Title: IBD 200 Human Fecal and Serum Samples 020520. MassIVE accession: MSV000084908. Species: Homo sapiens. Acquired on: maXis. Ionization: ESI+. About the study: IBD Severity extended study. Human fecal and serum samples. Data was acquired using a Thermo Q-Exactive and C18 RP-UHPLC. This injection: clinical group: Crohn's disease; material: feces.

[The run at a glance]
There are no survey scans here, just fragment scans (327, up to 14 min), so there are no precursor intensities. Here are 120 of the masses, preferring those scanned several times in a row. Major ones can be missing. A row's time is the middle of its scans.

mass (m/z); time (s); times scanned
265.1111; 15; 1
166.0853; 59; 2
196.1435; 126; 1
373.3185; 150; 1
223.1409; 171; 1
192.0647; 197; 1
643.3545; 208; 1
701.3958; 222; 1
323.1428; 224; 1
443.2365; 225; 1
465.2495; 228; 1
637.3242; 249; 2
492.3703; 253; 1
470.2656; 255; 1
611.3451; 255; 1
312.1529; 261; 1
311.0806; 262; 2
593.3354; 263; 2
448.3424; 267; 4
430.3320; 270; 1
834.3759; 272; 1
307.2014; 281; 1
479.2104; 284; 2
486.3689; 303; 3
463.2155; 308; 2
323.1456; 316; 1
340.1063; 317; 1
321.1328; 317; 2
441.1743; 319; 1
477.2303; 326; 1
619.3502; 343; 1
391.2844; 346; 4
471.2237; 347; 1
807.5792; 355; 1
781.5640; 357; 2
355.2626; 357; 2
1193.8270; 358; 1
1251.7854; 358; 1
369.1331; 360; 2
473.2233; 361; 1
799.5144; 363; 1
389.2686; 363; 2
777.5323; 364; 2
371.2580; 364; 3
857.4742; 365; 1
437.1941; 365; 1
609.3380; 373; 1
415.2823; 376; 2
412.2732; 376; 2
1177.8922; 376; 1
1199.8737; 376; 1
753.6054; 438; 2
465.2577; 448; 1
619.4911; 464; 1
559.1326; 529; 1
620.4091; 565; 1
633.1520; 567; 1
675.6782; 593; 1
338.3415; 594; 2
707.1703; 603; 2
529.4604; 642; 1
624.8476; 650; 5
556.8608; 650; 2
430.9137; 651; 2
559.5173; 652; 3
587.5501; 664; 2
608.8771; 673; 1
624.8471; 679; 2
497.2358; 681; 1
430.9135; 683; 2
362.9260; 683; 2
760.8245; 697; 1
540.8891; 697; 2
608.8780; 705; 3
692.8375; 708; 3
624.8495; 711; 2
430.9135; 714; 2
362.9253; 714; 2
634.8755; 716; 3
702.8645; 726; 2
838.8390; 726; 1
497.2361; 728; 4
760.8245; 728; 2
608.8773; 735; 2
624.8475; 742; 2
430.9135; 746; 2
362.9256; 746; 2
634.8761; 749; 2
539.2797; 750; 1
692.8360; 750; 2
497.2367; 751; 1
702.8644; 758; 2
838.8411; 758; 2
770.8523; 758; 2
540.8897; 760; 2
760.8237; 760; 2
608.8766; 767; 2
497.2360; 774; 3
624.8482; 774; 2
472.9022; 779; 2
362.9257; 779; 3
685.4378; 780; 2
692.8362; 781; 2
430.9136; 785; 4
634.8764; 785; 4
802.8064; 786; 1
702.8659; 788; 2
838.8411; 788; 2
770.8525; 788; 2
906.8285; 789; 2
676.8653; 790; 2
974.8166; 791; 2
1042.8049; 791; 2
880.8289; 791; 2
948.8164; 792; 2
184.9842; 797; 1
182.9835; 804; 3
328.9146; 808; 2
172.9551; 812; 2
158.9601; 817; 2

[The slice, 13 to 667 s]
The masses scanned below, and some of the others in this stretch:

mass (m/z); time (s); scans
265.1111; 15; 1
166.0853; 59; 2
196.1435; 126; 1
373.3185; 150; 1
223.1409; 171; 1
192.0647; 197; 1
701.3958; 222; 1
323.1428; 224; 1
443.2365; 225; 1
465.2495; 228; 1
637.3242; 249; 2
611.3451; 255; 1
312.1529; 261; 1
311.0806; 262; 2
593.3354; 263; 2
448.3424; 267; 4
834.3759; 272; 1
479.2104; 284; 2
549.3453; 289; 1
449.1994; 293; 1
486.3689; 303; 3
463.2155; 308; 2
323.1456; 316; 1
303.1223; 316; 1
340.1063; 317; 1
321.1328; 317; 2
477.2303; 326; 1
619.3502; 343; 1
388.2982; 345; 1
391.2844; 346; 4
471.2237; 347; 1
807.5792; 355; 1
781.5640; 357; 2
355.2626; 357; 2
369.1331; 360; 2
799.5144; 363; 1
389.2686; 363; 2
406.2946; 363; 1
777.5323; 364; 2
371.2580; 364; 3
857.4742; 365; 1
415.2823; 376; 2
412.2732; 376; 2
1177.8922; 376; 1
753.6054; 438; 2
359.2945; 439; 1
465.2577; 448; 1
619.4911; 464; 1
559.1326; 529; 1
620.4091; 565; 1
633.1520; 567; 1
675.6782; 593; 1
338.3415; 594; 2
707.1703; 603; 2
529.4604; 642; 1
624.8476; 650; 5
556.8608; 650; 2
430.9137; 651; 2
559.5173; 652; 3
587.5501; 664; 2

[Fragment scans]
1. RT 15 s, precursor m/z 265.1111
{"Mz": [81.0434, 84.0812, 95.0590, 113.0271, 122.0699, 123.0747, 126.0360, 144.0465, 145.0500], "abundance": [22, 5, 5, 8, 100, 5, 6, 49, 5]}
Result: [M]+ of Thiamine (C12H17N4OS); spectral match. Cc1ncc(C[n+]2csc(CCO)c2C)c(=N)[nH]1 Isomers are not excluded. Belongs to Diazines.
Annotated peaks: 144.0465 C6H10NOS+; 126.0360 C6H8NS+; 122.0699 C6H8N3+; 81.0434 C4H5N2+

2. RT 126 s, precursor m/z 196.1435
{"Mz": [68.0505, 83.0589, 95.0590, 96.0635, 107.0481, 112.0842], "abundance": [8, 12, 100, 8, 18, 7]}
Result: Ion C10H18N3O+, likely [M+H]+ of C10H17N3O; structure open. Estimated probability 0.97. Likely class: Fatty Acyls.
Annotated peaks: 107.0481 C7H7O+ (C3H11N3 lost); 95.0590 C5H7N2+; 83.0589 C4H7N2+

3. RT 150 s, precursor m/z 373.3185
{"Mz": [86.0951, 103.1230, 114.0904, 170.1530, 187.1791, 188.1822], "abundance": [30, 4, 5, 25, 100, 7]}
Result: Fragments with one fitting formula: 170.1530 C10H20NO+, 86.0951 C5H12N+. Often a marker: 86.0951 (leucine or isoleucine immonium); isomers are possible. Formula: undetermined. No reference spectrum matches.

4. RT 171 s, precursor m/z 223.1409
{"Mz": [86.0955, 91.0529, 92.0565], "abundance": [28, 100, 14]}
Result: Fragments with one fitting formula: 91.0529 C7H7+, 86.0955 C5H12N+. Often a marker: 91.0529 (benzyl or tropylium), 86.0955 (leucine or isoleucine immonium); isomers are possible. Formula: undetermined. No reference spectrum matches.

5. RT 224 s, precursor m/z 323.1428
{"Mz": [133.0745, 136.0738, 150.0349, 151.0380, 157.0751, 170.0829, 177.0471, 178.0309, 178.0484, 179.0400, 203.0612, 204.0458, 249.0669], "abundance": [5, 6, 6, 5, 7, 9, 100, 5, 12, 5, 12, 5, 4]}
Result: Fragments with one fitting formula: 133.0745 C8H9N2+. Candidate ion formulas, none certain: C16H23N2O3S+ 0.15. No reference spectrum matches.

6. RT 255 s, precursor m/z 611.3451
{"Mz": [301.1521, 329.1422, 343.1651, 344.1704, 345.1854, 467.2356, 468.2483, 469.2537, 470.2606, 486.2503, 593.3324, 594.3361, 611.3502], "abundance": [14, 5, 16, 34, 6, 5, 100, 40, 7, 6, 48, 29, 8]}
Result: Ion C33H47N4O7+, likely [M+H]+ of C33H46N4O7; structure open. Estimated probability 0.97. Likely class: Tetrapyrroles and derivatives.
Annotated peaks: 594.3361 C33H46N4O6+•; 470.2606 C26H36N3O5+; 468.2483 C31H34NO3+; 344.1704 C19H24N2O4+•; 343.1651 C24H23O2+; 329.1422 C13H21N4O6+; 301.1521 C17H21N2O3+
Structure candidates for C33H46N4O7 [M+H]+, most likely first: CCC1C(C=C2NC(Cc3[nH]c(CC4NC(=O)C(C(C)O)=C4C)c(C)c3CCC(=O)O)=C(CCC(=O)O)C2C)NC(=O)C1C 6%; CC=C1C(O)NC(Cc2[nH]c(C=c3[nH]c(=C(O)C4NC(=O)C(C)C4CC)c(C)c3CCC(=O)O)c(CCC(=O)O)c2C)C1C 6%; none of these 88%

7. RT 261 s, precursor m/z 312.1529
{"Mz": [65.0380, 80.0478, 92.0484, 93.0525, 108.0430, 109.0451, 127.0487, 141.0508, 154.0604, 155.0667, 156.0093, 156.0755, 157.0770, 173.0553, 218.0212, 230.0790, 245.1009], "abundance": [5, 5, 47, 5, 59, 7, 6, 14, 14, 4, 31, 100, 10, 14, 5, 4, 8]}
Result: Fragments with one fitting formula: 127.0487 C5H7N2O2+, 92.0484 C6H6N+, 65.0380 C5H5+. Formula: undetermined. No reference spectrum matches.

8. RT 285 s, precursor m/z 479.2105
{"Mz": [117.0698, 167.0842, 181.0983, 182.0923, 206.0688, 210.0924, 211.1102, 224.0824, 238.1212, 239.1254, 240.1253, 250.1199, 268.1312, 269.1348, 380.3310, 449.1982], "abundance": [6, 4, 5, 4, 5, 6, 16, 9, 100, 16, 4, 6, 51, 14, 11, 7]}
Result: Ion C28H32ClN2O3+, likely [M+H]+ of C28H31ClN2O3; structure open. Estimated probability 0.97. Likely class: Benzene and substituted derivatives.
Annotated peaks: 268.1312 C17H18NO2+; 250.1199 C17H16NO+; 238.1212 C16H16NO+; 224.0824 C12H15ClNO+; 211.1102 C15H15O+; 182.0923 C7H17ClNO2+; 181.0983 C8H18ClO2+; 167.0842 C13H11+; 117.0698 C9H9+

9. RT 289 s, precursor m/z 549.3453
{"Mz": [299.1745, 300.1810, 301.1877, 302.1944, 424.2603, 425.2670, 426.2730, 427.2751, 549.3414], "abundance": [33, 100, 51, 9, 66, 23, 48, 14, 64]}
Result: Ion C32H45N4O4+, likely [M+H]+ of C32H44N4O4; structure open. Estimated probability 0.95. Likely class: Tetrapyrroles and derivatives.
Annotated peaks: 549.3414 precursor; 424.2603 C30H34NO+; 301.1877 C18H25N2O2+; 300.1810 C18H24N2O2+•; 299.1745 C18H23N2O2+

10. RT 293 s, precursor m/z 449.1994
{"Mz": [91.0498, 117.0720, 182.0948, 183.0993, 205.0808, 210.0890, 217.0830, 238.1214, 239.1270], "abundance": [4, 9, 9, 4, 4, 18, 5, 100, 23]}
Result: Likely NC(=O)C(CCN1CCC(O)(c2ccc(Cl)cc2)CC1)(c1ccccc1)c1ccccc1 (C27H29ClN2O2, [M+H]+). Estimated probability 0.78. Likely class: Benzene and substituted derivatives.
Annotated peaks: 238.1214 C16H16NO+; 210.0890 C14H12NO+; 182.0948 C13H12N+; 91.0498 C2H7N2O2+
Structure candidates for C27H29ClN2O2 [M+H]+, most likely first: NC(=O)C(CCN1CCC(O)(c2ccc(Cl)cc2)CC1)(c1ccccc1)c1ccccc1 78%; none of these 22%

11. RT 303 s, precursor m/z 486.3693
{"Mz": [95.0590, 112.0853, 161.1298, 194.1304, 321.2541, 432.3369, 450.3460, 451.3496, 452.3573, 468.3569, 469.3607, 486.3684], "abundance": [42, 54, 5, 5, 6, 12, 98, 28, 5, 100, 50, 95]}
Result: Tentative: Deoxycholyl Histamine (C29H47N3O3, [M+H]+), CC(CCC(=O)NCCc1c[nH]cn1)C1CCC2C3CCC4CC(O)CCC4(C)C3CC(O)C12C, or a close isomer. Could also be CC(CCC(=O)NCCc1c[nH]cn1)C1CCC2C3C(O)CC4CC(O)CCC4(C)C3CCC12C.
Annotated peaks: 486.3684 precursor; 468.3569 C29H46N3O2+ (H2O lost); 450.3460 C29H44N3O+ (2 H2O lost); 321.2541 C24H33+; 112.0853 C5H10N3+; 95.0590 C5H7N2+

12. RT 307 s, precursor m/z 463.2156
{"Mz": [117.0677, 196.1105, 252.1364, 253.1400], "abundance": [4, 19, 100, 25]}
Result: Best structure, with high confidence: desmethyl loperamide, CNC(=O)C(CCN1CCC(O)(c2ccc(Cl)cc2)CC1)(c1ccccc1)c1ccccc1 (C28H31ClN2O2, [M+H]+). Estimated probability 0.99. Likely class: Benzene and substituted derivatives.
Annotated peaks: 252.1364 C17H18NO+; 196.1105 C14H14N+
Structure candidates for C28H31ClN2O2 [M+H]+, most likely first: desmethyl loperamide, CNC(=O)C(CCN1CCC(O)(c2ccc(Cl)cc2)CC1)(c1ccccc1)c1ccccc1 99%; none of these 1%

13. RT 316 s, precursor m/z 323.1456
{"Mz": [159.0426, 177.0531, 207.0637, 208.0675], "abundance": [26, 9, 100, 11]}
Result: Tentative composition C17H23O6+. Estimated probability 0.70.
Annotated peaks: 207.0637 C11H11O4+; 177.0531 C10H9O3+; 159.0426 C10H7O2+
Structure candidates for C17H22O6 [M+H]+, most likely first: Mycophendic acid, COc1c(C)c2c(c(O)c1CCC(C)CCC(=O)O)C(=O)OC2 6%; COc1c(C)c2c(c(O)c1CCCCCCC(=O)O)C(=O)OC2 4%; COc1c(C)c2c(c(O)c1CC=C(C)CCC(O)O)C(=O)OC2 3%; none of these 87%

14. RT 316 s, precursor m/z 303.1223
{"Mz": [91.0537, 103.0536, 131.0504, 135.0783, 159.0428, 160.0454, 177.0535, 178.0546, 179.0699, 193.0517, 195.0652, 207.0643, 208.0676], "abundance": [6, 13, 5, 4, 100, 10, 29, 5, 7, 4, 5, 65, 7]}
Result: Likely mycophenolic acid, COc1c(C)c2c(c(O)c1CC=C(C)CCC(=O)O)C(=O)OC2 (C17H20O6, [M+H-H2O]+). Estimated probability 0.87. Likely class: Isocoumarans.
Annotated peaks: 207.0643 C11H11O4+ (C6H8O lost); 177.0535 C10H9O3+; 159.0428 C10H7O2+; 135.0783 C9H11O+; 103.0536 C8H7+; 91.0537 C7H7+ benzyl/tropylium
Structure candidates for C17H20O6 [M+H-H2O]+, most likely first: mycophenolic acid, COc1c(C)c2c(c(O)c1CC=C(C)CCC(=O)O)C(=O)OC2 87%; COc1c(C)c2c(c(O)c1CC=C(C)CCC(=O)O)CC(=O)O2 3%; none of these 10%

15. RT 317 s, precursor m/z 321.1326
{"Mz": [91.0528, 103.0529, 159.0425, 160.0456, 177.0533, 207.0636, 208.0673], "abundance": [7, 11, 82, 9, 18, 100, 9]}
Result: Comes out with scan 14, and together they fit one molecule, C17H20O6, as [M+H-H2O]+ there and [M+H]+ here. C17H20O6, seen as [M+H]+. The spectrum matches mycophenolic acid, COc1c(C)c2c(c(O)c1CC=C(C)CCC(=O)O)C(=O)OC2 (MSI level 2). (Organoheterocyclic compounds / Isocoumarans).
Annotated peaks: 207.0636 C11H11O4+; 177.0533 C10H9O3+; 159.0425 C10H7O2+; 103.0529 C8H7+

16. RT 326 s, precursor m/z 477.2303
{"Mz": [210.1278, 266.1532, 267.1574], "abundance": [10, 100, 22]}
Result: Formula: undetermined. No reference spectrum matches.

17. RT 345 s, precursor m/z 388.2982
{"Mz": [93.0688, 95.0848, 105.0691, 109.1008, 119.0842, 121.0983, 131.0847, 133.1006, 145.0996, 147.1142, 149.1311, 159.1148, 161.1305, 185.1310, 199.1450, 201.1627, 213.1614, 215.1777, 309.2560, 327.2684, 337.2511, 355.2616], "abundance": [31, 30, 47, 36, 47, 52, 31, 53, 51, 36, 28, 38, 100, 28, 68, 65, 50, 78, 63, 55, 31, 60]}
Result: Fragments with one fitting formula: 161.1305 C12H17+, 159.1148 C12H15+, 149.1311 C11H17+, 145.0996 C11H13+, 133.1006 C10H13+, 131.0847 C10H11+, 119.0842 C9H11+, 109.1008 C8H13+, 105.0691 C8H9+, 95.0848 C7H11+, 93.0688 C7H9+. Formula: undetermined. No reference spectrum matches.

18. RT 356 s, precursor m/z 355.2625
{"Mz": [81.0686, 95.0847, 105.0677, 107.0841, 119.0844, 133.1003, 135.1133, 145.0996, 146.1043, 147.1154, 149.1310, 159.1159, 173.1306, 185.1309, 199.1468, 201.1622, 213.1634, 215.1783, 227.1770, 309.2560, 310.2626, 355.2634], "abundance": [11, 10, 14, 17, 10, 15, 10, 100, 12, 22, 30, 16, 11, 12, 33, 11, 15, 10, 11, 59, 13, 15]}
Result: Ion formula C24H35O2+; adduct and structure open. Estimated probability 1.00. Likely class: Steroids and steroid derivatives. May be an in-source fragment.
Annotated peaks: 355.2634 precursor; 310.2626 C23H34+•; 309.2560 C23H33+ (CH2O2 lost); 227.1770 C17H23+; 215.1783 C16H23+; 201.1622 C15H21+; 199.1468 C15H19+; 185.1309 C14H17+; 173.1306 C13H17+; 159.1159 C12H15+; 149.1310 C11H17+; 147.1154 C11H15+; 145.0996 C11H13+; 133.1003 C10H13+; 119.0844 C9H11+; 107.0841 C8H11+; 95.0847 C7H11+; 81.0686 C6H9+

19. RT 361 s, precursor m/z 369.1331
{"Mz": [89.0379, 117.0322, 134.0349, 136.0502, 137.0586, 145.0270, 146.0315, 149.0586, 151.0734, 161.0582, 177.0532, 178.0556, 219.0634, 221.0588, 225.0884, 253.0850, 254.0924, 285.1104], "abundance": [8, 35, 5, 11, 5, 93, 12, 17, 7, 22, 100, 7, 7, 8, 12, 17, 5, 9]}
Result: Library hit: curcumin; C21H20O6; [M+H]+; COc1cc(C=CC(=O)CC(=O)C=Cc2ccc(O)c(OC)c2)ccc1O. Belongs to Phenylpropanoids and polyketides > Diarylheptanoids.
Annotated peaks: 285.1104 C17H17O4+ (C4H4O2 lost); 253.0850 C16H13O3+; 225.0884 C15H13O2+; 221.0588 C15H9O2+; 219.0634 C12H11O4+; 177.0532 C10H9O3+ feruloyl acylium; 161.0582 C10H9O2+; 151.0734 C9H11O2+; 149.0586 C9H9O2+; 145.0270 C9H5O2+; 137.0586 C8H9O2+; 136.0502 C8H8O2+•; 117.0322 C8H5O+; 89.0379 C7H5+

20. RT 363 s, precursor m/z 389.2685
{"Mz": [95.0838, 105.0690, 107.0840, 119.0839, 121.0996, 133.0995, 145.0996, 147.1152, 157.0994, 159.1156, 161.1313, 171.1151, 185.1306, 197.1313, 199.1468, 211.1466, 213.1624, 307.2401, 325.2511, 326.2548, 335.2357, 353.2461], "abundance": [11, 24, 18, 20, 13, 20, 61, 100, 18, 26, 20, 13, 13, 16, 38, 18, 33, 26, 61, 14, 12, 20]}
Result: Ion formula C24H37O4+; adduct and structure open. Estimated probability 1.00. Likely class: Steroids and steroid derivatives.
Annotated peaks: 353.2461 C24H33O2+ (2 H2O lost); 335.2357 C24H31O+ (3 H2O lost); 325.2511 C23H33O+ (CH2O2 + H2O lost); 307.2401 C23H31+; 213.1624 C16H21+; 211.1466 C16H19+; 199.1468 C15H19+; 197.1313 C15H17+; 185.1306 C14H17+; 171.1151 C13H15+; 161.1313 C12H17+; 159.1156 C12H15+; 157.0994 C12H13+; 147.1152 C11H15+; 145.0996 C11H13+; 133.0995 C10H13+; 121.0996 C9H13+; 119.0839 C9H11+; 107.0840 C8H11+; 105.0690 C8H9+; 95.0838 C7H11+

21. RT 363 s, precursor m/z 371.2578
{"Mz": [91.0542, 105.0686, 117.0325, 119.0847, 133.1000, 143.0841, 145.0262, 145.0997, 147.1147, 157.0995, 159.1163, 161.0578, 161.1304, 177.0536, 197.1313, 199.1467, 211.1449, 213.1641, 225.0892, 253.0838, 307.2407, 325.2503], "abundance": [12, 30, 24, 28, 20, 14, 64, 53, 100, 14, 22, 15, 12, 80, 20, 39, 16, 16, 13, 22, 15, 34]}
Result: Ion formula C24H35O3+; adduct and structure open. Estimated probability 0.98.
Annotated peaks: 325.2503 C23H33O+ (CH2O2 lost); 307.2407 C23H31+ (CH2O2 + H2O lost); 199.1467 C15H19+; 197.1313 C15H17+; 177.0536 C10H9O3+; 161.1304 C12H17+; 161.0578 C10H9O2+; 159.1163 C12H15+; 157.0995 C12H13+; 147.1147 C11H15+; 145.0997 C11H13+; 145.0262 C9H5O2+; 143.0841 C11H11+; 133.1000 C10H13+; 119.0847 C9H11+; 117.0325 C8H5O+; 105.0686 C8H9+; 91.0542 C7H7+

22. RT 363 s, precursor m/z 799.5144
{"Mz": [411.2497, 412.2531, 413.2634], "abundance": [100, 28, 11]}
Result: Ion formula C48H72NaO8+; adduct and structure open. Estimated probability 0.99. Likely class: Steroids and steroid derivatives.
Annotated peaks: 411.2497 C26H35O4+

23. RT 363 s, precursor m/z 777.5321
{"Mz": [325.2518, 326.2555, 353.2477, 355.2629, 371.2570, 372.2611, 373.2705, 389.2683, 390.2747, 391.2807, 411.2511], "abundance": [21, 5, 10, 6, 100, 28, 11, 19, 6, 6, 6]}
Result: Ion formula C48H73O8+; adduct and structure open. Estimated probability 0.98. Likely class: Steroids and steroid derivatives.
Annotated peaks: 411.2511 C26H35O4+; 391.2807 C24H39O4+; 373.2705 C24H37O3+; 371.2570 C24H35O3+

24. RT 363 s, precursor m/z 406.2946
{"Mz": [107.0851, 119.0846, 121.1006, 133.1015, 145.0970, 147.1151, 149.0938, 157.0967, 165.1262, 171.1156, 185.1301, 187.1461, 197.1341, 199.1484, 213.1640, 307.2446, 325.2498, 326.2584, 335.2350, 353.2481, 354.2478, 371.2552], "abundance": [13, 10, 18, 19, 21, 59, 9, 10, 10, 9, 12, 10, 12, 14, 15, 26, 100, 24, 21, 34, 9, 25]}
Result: Ion C24H40NO4+, likely [M+NH4]+ of C24H36O4; structure open. Estimated probability 0.81. Likely class: Steroids and steroid derivatives.
Annotated peaks: 371.2552 C24H35O3+ (H2O + NH3 lost); 335.2350 C24H31O+; 326.2584 C23H34O+•; 325.2498 C23H33O+; 187.1461 C14H19+; 185.1301 C14H17+; 171.1156 C13H15+; 165.1262 C11H17O+; 147.1151 C11H15+; 121.1006 C9H13+; 119.0846 C9H11+; 107.0851 C8H11+
Structure candidates, most likely first: 3alpha-Hydroxy-12-oxo-5beta-chol-7-en-24-oic Acid, CC(CCC(=O)O)C1CCC2C3=CCC4CC(O)CCC4(C)C3CC(=O)C21C as [M+NH4]+ 8%; 3alpha-Hydroxy-12-oxo-5beta-chol-6-en-24-oic Acid, CC(CCC(=O)O)C1CCC2C3C=CC4CC(O)CCC4(C)C3CC(=O)C12C as [M+NH4]+ 7%; 3,12-Diketocholanic acid, CC(CCC(=O)O)C1CCC2C3CCC4CC(=O)CCC4(C)C3CC(=O)C12C as [M+NH4]+ 7%; CC(CCC(N)=O)C1CCC2C3C(O)CC4CC(O)CCC4(C)C3CC(=O)C12C as [M+H]+ 5%; 9(11),(5beta)-Cholenic acid-3alpha-ol-12-one, CC(CCC(=O)O)C1CCC2C3CCC4CC(O)CCC4(C)C3=CC(=O)C12C as [M+NH4]+ 4%; none of these 69%

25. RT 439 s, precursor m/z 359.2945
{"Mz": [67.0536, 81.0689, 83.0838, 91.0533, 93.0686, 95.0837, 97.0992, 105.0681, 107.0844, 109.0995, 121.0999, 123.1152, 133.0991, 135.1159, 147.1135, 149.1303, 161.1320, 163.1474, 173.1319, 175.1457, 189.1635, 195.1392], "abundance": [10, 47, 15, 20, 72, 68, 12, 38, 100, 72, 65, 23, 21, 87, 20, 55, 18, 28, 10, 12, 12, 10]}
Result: Ion formula C24H39O2+; adduct and structure open. Estimated probability 0.99. Likely class: Steroids and steroid derivatives.
Annotated peaks: 175.1457 C13H19+; 173.1319 C13H17+; 163.1474 C12H19+; 161.1320 C12H17+; 149.1303 C11H17+; 135.1159 C10H15+; 133.0991 C10H13+; 123.1152 C9H15+; 121.0999 C9H13+; 109.0995 C8H13+; 107.0844 C8H11+; 105.0681 C8H9+; 95.0837 C7H11+; 93.0686 C7H9+; 91.0533 C7H7+; 81.0689 C6H9+; 67.0536 C5H7+

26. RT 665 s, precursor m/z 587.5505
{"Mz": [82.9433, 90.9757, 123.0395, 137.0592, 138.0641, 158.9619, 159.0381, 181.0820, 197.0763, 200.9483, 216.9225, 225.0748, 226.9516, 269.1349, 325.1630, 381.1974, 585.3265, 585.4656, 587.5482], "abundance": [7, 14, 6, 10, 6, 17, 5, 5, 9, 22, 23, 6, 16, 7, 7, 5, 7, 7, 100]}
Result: Fragments with one fitting formula: 138.0641 C6H8N3O+, 137.0592 C8H9O2+. Formula: undetermined. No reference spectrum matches.

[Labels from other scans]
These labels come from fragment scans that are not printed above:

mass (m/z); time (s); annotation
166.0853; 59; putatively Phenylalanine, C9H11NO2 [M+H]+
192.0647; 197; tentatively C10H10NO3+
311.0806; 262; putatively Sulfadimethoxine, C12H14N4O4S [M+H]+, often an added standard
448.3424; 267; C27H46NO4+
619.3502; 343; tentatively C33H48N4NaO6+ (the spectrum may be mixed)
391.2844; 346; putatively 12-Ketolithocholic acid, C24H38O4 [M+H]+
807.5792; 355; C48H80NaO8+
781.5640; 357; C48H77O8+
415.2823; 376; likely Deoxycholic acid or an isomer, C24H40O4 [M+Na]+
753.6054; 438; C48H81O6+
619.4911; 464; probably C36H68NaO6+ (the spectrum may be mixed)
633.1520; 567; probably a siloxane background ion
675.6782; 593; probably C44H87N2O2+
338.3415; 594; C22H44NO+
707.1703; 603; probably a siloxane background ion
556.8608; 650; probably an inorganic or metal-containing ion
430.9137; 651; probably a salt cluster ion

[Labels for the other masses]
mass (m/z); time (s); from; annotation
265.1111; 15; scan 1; putatively Thiamine, C12H17N4OS [M]+
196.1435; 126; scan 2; probably C10H17N3O [M+H]+
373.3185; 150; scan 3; unlabelled
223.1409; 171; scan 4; unlabelled
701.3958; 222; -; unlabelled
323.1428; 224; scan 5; unlabelled
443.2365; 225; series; probably an ethoxylated polymer, one of a series with steps of C2H4O
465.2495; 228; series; probably an ethoxylated polymer, one of a series with steps of C2H4O
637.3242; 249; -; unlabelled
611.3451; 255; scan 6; probably C33H46N4O7 [M+H]+
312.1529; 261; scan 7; unlabelled
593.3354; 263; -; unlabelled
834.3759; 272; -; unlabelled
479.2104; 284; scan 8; probably C28H31ClN2O3 [M+H]+
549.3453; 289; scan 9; probably C32H44N4O4 [M+H]+
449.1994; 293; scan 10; likely NC(=O)C(CCN1CCC(O)(c2ccc(Cl)cc2)CC1)(c1ccccc1)c1ccccc1, C27H29ClN2O2 [M+H]+
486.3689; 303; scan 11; tentatively Deoxycholyl Histamine or an isomer, C29H47N3O3 [M+H]+
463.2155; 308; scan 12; desmethyl loperamide, C28H31ClN2O2 [M+H]+
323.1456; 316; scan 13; tentatively C17H23O6+
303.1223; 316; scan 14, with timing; probably [M+H-H2O]+ of the molecule that gives 321.1328 (putatively mycophenolic acid)
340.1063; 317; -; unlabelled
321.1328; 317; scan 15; putatively mycophenolic acid, C17H20O6 [M+H]+
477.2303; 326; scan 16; unlabelled
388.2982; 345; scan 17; unlabelled
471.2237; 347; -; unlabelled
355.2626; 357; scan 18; C24H35O2+
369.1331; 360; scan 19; putatively curcumin, C21H20O6 [M+H]+
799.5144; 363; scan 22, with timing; probably [2M+Na]+ of the molecule that gives 406.2946 (C24H36O4)
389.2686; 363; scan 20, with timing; probably [M+H]+ of the molecule that gives 406.2946 (C24H36O4)
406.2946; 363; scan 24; probably C24H36O4 [M+NH4]+
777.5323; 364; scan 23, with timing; probably [2M+H]+ of the molecule that gives 406.2946 (C24H36O4)
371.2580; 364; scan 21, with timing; probably [M+H-H2O]+ of the molecule that gives 406.2946 (C24H36O4)
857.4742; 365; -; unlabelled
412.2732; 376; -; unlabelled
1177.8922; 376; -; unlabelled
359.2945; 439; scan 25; C24H39O2+
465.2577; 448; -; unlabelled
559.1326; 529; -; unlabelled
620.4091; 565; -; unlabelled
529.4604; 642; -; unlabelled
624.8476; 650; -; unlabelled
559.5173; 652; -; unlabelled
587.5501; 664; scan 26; unlabelled

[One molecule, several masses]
- At 317 s, 2 masses probably come from one molecule, putatively mycophenolic acid (C17H20O6): 321.1328 [M+H]+ and 303.1223 [M+H-H2O]+.
- At 363 s, 5 masses probably come from one molecule, C24H36O4: 406.2946 [M+NH4]+, 389.2686 [M+H]+, 371.2580 [M+H-H2O]+, 777.5323 [2M+H]+ and 799.5144 [2M+Na]+.